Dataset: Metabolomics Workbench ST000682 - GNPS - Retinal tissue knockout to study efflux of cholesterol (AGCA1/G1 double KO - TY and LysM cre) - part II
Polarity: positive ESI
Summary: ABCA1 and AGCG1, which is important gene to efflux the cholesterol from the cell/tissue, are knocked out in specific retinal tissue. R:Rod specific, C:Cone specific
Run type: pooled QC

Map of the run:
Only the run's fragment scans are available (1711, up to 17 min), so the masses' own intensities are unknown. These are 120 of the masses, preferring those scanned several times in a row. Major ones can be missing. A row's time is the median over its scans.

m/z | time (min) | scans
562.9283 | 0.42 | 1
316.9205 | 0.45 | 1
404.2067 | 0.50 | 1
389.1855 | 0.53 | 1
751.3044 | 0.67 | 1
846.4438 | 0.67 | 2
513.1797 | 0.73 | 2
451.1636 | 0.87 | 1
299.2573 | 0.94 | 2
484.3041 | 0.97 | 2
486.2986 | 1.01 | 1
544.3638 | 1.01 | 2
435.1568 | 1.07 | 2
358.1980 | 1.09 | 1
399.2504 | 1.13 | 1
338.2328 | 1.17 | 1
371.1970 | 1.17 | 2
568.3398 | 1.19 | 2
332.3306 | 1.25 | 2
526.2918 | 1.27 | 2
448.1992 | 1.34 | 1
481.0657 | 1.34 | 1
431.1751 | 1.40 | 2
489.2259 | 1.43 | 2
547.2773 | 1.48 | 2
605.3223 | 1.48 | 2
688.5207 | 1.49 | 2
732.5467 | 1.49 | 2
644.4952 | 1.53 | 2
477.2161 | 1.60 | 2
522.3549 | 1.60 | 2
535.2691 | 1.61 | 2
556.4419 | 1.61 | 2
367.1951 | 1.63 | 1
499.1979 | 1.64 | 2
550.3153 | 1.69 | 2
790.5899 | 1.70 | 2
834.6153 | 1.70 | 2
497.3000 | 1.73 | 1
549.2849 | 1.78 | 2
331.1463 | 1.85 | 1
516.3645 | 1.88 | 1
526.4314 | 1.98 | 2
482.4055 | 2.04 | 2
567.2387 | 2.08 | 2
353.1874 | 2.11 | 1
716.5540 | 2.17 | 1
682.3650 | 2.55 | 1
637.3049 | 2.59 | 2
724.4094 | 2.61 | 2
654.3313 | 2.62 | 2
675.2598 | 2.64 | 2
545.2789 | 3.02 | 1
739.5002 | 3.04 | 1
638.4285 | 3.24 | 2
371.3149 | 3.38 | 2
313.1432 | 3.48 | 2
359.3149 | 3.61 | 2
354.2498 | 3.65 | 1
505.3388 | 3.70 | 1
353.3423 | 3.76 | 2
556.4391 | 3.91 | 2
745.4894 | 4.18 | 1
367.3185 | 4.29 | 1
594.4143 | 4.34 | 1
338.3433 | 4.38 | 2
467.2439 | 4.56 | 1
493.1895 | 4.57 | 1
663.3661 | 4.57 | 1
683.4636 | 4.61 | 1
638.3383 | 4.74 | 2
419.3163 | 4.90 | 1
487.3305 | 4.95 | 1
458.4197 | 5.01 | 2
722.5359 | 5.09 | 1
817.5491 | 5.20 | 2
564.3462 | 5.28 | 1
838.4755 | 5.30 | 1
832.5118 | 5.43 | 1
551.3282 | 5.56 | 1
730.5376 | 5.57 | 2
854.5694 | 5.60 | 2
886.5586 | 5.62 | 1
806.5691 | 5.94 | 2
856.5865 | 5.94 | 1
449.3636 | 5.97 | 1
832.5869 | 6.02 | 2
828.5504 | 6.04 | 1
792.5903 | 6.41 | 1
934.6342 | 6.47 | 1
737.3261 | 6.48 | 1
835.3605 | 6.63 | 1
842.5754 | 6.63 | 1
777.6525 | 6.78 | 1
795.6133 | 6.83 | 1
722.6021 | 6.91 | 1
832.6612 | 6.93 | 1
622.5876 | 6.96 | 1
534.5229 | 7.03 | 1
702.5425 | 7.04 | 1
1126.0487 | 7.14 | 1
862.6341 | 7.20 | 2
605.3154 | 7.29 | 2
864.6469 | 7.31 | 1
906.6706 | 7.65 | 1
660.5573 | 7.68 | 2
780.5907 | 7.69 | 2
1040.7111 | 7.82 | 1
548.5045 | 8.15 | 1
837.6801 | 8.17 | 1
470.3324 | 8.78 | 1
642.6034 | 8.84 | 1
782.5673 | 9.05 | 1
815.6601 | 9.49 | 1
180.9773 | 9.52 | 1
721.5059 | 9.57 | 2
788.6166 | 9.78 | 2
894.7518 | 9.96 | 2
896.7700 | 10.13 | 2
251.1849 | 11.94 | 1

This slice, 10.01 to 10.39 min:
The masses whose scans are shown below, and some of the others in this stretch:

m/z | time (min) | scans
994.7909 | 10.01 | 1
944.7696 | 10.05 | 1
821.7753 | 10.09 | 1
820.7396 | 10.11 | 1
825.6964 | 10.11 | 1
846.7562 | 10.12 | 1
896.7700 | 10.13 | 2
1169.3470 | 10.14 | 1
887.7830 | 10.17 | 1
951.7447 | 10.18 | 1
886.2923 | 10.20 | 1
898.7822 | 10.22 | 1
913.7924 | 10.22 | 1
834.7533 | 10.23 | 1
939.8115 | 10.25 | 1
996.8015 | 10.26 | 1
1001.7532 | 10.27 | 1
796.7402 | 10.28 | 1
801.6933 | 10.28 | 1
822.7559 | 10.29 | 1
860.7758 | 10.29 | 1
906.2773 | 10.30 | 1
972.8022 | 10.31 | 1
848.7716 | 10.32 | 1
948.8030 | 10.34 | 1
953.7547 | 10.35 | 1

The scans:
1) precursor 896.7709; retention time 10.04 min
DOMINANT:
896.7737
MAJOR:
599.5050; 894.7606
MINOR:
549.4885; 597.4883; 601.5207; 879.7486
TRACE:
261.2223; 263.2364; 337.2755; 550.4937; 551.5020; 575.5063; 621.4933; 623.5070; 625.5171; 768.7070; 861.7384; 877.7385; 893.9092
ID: Ion formula C57H102NO6+; adduct and structure open. (p = 1.00). Likely class: Glycerolipids.
Annotated peaks:
m/z 549.4885 C35H65O4+
m/z 551.5020 C35H67O4+
m/z 597.4883 C39H65O4+
m/z 599.5050 C39H67O4+
m/z 601.5207 C39H69O4+
m/z 623.5070 C41H67O4+
m/z 625.5171 C41H69O4+
m/z 861.7384 C57H97O5+ (H2O + NH3 lost)
m/z 879.7486 C57H99O6+ (NH3 lost)
m/z 896.7737 precursor

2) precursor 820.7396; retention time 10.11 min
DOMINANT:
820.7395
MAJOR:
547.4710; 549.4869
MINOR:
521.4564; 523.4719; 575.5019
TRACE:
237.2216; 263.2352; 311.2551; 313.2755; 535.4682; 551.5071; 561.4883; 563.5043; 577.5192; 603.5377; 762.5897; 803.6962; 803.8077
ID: [M+NH4]+ of TG 48:2, C51H94O6 (rule-based lipid annotation).
Annotated peaks:
m/z 521.4564 C33H61O4+
m/z 523.4719 C33H63O4+
m/z 547.4710 C35H63O4+
m/z 549.4869 C35H65O4+
m/z 551.5071 C35H67O4+
m/z 575.5019 C37H67O4+
m/z 577.5192 C37H69O4+
m/z 820.7395 precursor

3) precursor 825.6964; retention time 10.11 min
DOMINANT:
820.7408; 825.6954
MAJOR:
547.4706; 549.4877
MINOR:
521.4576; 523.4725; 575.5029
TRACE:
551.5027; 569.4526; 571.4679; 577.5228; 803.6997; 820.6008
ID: Comes out with scan 2, and together they fit one molecule, C51H94O6, as [M+NH4]+ there and [M+Na]+ here. The ion is then C51H94NaO6+.

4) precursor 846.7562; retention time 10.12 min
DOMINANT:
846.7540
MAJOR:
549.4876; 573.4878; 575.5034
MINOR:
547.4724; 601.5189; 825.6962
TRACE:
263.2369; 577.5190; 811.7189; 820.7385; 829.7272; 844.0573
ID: triacylglycerol; TG 50:3; C53H96O6; [M+NH4]+.
Annotated peaks:
m/z 547.4724 C35H63O4+
m/z 549.4876 C35H65O4+
m/z 573.4878 C37H65O4+
m/z 575.5034 C37H67O4+
m/z 601.5189 C39H69O4+
m/z 820.7385 C51H98NO6+ (C2H2 lost)
m/z 829.7272 C53H97O6+ (NH3 lost)
m/z 846.7540 precursor

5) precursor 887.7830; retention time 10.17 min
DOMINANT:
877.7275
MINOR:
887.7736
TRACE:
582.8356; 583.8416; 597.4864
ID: Best ion formula, uncertain: C55H103N2O6+. This ion alone may not settle the call. Much of the strong signal is not assigned to this ion.

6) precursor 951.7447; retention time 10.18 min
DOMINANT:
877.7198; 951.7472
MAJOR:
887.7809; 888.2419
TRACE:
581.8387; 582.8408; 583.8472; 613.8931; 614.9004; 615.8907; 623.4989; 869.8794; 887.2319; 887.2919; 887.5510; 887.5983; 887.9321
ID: Best ion formula, uncertain: C63H99O6+. A better scan would help confirm this.

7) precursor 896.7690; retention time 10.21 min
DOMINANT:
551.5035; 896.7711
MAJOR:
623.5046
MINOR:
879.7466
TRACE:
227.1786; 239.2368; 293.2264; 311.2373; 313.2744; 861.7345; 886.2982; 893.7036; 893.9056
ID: triacylglycerol; TG 54:6; C57H98O6; [M+NH4]+.
Annotated peaks:
m/z 311.2373 C22H31O+
m/z 313.2744 C19H37O3+
m/z 551.5035 C35H67O4+
m/z 623.5046 C41H67O4+
m/z 879.7466 C57H99O6+ (NH3 lost)
m/z 896.7711 precursor

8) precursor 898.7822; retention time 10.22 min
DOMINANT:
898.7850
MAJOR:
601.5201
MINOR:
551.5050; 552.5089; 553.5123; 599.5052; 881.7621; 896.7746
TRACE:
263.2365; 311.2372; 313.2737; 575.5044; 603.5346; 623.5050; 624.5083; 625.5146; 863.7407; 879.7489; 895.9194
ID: Ion formula C57H104NO6+; adduct and structure open. (p = 1.00). Likely class: Glycerolipids.
Annotated peaks:
m/z 551.5050 C35H67O4+
m/z 599.5052 C39H67O4+
m/z 601.5201 C39H69O4+
m/z 603.5346 C39H71O4+
m/z 624.5083 C41H68O4+•
m/z 881.7621 C57H101O6+ (NH3 lost)
m/z 898.7850 precursor

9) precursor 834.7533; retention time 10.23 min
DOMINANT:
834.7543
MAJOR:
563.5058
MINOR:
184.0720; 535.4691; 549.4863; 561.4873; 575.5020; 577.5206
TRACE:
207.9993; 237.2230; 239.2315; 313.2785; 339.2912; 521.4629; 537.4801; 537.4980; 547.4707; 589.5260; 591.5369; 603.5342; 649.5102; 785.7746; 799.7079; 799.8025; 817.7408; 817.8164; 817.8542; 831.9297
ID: [M+NH4]+ of TG 49:2, C52H96O6 (rule-based lipid annotation). Only the total of carbons and double bonds is known.
Annotated peaks:
m/z 535.4691 C34H63O4+
m/z 547.4707 C35H63O4+
m/z 549.4863 C35H65O4+
m/z 561.4873 C36H65O4+
m/z 563.5058 C36H67O4+
m/z 575.5020 C37H67O4+
m/z 577.5206 C37H69O4+
m/z 591.5369 C38H71O4+
m/z 834.7543 precursor

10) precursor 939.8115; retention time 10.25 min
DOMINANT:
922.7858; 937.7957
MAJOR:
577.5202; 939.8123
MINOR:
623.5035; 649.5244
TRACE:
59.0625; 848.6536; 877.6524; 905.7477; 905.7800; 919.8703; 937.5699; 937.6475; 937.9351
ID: Best ion formula, uncertain: C59H107N2O6+. This ion alone may not settle the call. (p = 0.78).
Annotated peaks:
m/z 577.5202 C37H69O4+
m/z 922.7858 C59H104NO6+ (NH3 lost)
m/z 939.8123 precursor

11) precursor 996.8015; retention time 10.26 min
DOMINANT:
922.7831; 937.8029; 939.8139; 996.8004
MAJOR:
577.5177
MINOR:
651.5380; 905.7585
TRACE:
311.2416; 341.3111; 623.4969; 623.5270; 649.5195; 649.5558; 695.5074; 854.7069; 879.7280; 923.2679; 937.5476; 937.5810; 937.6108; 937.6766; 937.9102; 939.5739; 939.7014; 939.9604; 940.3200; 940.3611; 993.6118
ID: Best ion formula, uncertain: C65H106NO6+.

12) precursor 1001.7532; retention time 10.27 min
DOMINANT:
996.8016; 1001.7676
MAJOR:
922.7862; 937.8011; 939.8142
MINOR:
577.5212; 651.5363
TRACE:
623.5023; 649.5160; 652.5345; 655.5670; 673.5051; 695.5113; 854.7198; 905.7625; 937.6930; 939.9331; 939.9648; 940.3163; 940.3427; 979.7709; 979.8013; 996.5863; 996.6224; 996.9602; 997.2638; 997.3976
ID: Best ion formula, uncertain: C65H102NaO6+. This ion alone may not settle the call. Much of the strong signal is not assigned to this ion.

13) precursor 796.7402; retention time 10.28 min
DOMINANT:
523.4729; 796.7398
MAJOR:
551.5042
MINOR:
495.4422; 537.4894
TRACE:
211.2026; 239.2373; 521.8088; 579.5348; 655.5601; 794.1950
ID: Lipid: TG 46:0 (C49H94O6, [M+NH4]+).
Annotated peaks:
m/z 495.4422 C31H59O4+
m/z 523.4729 C33H63O4+
m/z 537.4894 C34H65O4+
m/z 551.5042 C35H67O4+
m/z 579.5348 C37H71O4+
m/z 796.7398 precursor

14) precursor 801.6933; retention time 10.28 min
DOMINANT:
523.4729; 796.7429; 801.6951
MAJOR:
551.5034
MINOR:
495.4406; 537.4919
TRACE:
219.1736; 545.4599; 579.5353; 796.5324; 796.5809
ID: Comes out with scan 13, and together they fit one molecule, C49H94O6, as [M+NH4]+ there and [M+Na]+ here. The ion is then C49H94NaO6+.
Annotated peaks:
m/z 537.4919 C34H65O4+
m/z 801.6951 precursor

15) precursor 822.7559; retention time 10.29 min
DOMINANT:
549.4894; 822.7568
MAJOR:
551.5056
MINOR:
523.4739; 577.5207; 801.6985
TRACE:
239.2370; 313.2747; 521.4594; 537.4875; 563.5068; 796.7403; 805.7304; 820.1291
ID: triacylglycerol; TG 48:1; C51H96O6; [M+NH4]+. Sum composition; the individual chains are not resolved.
Annotated peaks:
m/z 523.4739 C33H63O4+
m/z 549.4894 C35H65O4+
m/z 551.5056 C35H67O4+
m/z 577.5207 C37H69O4+
m/z 796.7403 C49H98NO6+ (C2H2 lost)
m/z 822.7568 precursor

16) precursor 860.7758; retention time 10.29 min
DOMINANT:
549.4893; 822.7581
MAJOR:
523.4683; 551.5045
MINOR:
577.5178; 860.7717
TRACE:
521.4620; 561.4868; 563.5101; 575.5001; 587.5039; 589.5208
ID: Best ion formula, uncertain: C54H102NO6+. (p = 0.86). Likely class: Glycerolipids. A better scan would help confirm this.
Annotated peaks:
m/z 549.4893 C35H65O4+
m/z 551.5045 C35H67O4+
m/z 577.5178 C37H69O4+
m/z 822.7581 C51H100NO6+ (C3H2 lost)
m/z 860.7717 precursor

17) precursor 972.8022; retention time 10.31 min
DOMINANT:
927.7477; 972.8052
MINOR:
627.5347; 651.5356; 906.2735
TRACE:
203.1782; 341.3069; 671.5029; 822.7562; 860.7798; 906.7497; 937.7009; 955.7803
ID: Likely formula C63H102O6 ([M+NH4]+, ion C63H106NO6+). (p = 1.00). Likely class: Glycerolipids.
Annotated peaks:
m/z 627.5347 C41H71O4+
m/z 651.5356 C43H71O4+
m/z 927.7477 C61H99O6+ (C2H7N lost)
m/z 972.8052 precursor

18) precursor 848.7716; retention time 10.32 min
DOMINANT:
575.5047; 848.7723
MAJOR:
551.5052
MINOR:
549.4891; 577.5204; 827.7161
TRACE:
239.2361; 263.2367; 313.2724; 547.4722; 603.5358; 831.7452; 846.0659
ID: [M+NH4]+ of TG 50:2, C53H98O6 (rule-based lipid annotation).
Annotated peaks:
m/z 549.4891 C35H65O4+
m/z 551.5052 C35H67O4+
m/z 575.5047 C37H67O4+
m/z 577.5204 C37H69O4+
m/z 603.5358 C39H71O4+
m/z 848.7723 precursor

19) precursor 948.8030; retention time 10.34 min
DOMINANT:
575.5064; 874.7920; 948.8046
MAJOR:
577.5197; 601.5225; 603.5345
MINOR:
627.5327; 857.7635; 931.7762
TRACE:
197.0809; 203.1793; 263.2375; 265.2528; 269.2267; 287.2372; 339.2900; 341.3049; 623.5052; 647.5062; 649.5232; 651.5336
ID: Ion formula C61H106NO6+; adduct and structure open. (p = 1.00). Likely class: Glycerolipids.
Annotated peaks:
m/z 575.5064 C37H67O4+
m/z 577.5197 C37H69O4+
m/z 603.5345 C39H71O4+
m/z 627.5327 C41H71O4+
m/z 647.5062 C43H67O4+
m/z 857.7635 C55H101O6+ (C6H5N lost)
m/z 931.7762 C61H103O6+ (NH3 lost)
m/z 948.8046 precursor

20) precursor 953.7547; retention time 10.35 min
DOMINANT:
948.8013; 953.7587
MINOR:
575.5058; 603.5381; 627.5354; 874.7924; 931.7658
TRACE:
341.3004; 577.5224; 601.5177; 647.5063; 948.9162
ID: Best ion formula, uncertain: C61H102NaO6+. Much of the strong signal is not assigned to this ion.

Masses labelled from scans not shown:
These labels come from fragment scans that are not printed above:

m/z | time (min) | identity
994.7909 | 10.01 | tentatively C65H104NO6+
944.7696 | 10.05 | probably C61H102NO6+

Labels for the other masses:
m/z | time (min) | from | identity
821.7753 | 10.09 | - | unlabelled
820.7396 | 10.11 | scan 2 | TG 48:2, C51H94O6 [M+NH4]+
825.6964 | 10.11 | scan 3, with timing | probably [M+Na]+ of the molecule that gives 820.7396 (TG 48:2)
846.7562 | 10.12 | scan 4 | TG 50:3, C53H96O6 [M+NH4]+
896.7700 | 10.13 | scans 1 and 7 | TG 54:6, C57H98O6 [M+NH4]+
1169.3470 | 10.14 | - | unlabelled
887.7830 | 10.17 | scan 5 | tentatively C55H103N2O6+ (the spectrum may be mixed)
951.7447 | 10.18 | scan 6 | tentatively C63H99O6+
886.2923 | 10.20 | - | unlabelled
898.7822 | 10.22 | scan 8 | C57H104NO6+
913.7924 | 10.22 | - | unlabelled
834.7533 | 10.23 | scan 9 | TG 49:2, C52H96O6 [M+NH4]+
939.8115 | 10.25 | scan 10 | tentatively C59H107N2O6+
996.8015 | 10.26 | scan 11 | tentatively C65H106NO6+
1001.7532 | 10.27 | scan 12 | tentatively C65H102NaO6+ (the spectrum may be mixed)
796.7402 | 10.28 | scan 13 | TG 46:0, C49H94O6 [M+NH4]+
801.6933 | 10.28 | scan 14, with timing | probably [M+Na]+ of the molecule that gives 796.7402 (TG 46:0)
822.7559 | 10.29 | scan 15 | TG 48:1, C51H96O6 [M+NH4]+
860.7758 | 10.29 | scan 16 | tentatively C54H102NO6+
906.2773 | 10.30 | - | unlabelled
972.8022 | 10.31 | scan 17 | probably C63H102O6 [M+NH4]+
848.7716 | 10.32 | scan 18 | TG 50:2, C53H98O6 [M+NH4]+
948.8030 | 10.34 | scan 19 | C61H106NO6+
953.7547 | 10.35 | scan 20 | tentatively C61H102NaO6+ (the spectrum may be mixed)

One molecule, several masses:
- At 10.11 min, 2 masses probably come from one molecule, TG 48:2 (C51H94O6): 820.7396 [M+NH4]+ and 825.6964 [M+Na]+.
- At 10.28 min, 2 masses probably come from one molecule, TG 46:0 (C49H94O6): 796.7402 [M+NH4]+ and 801.6933 [M+Na]+.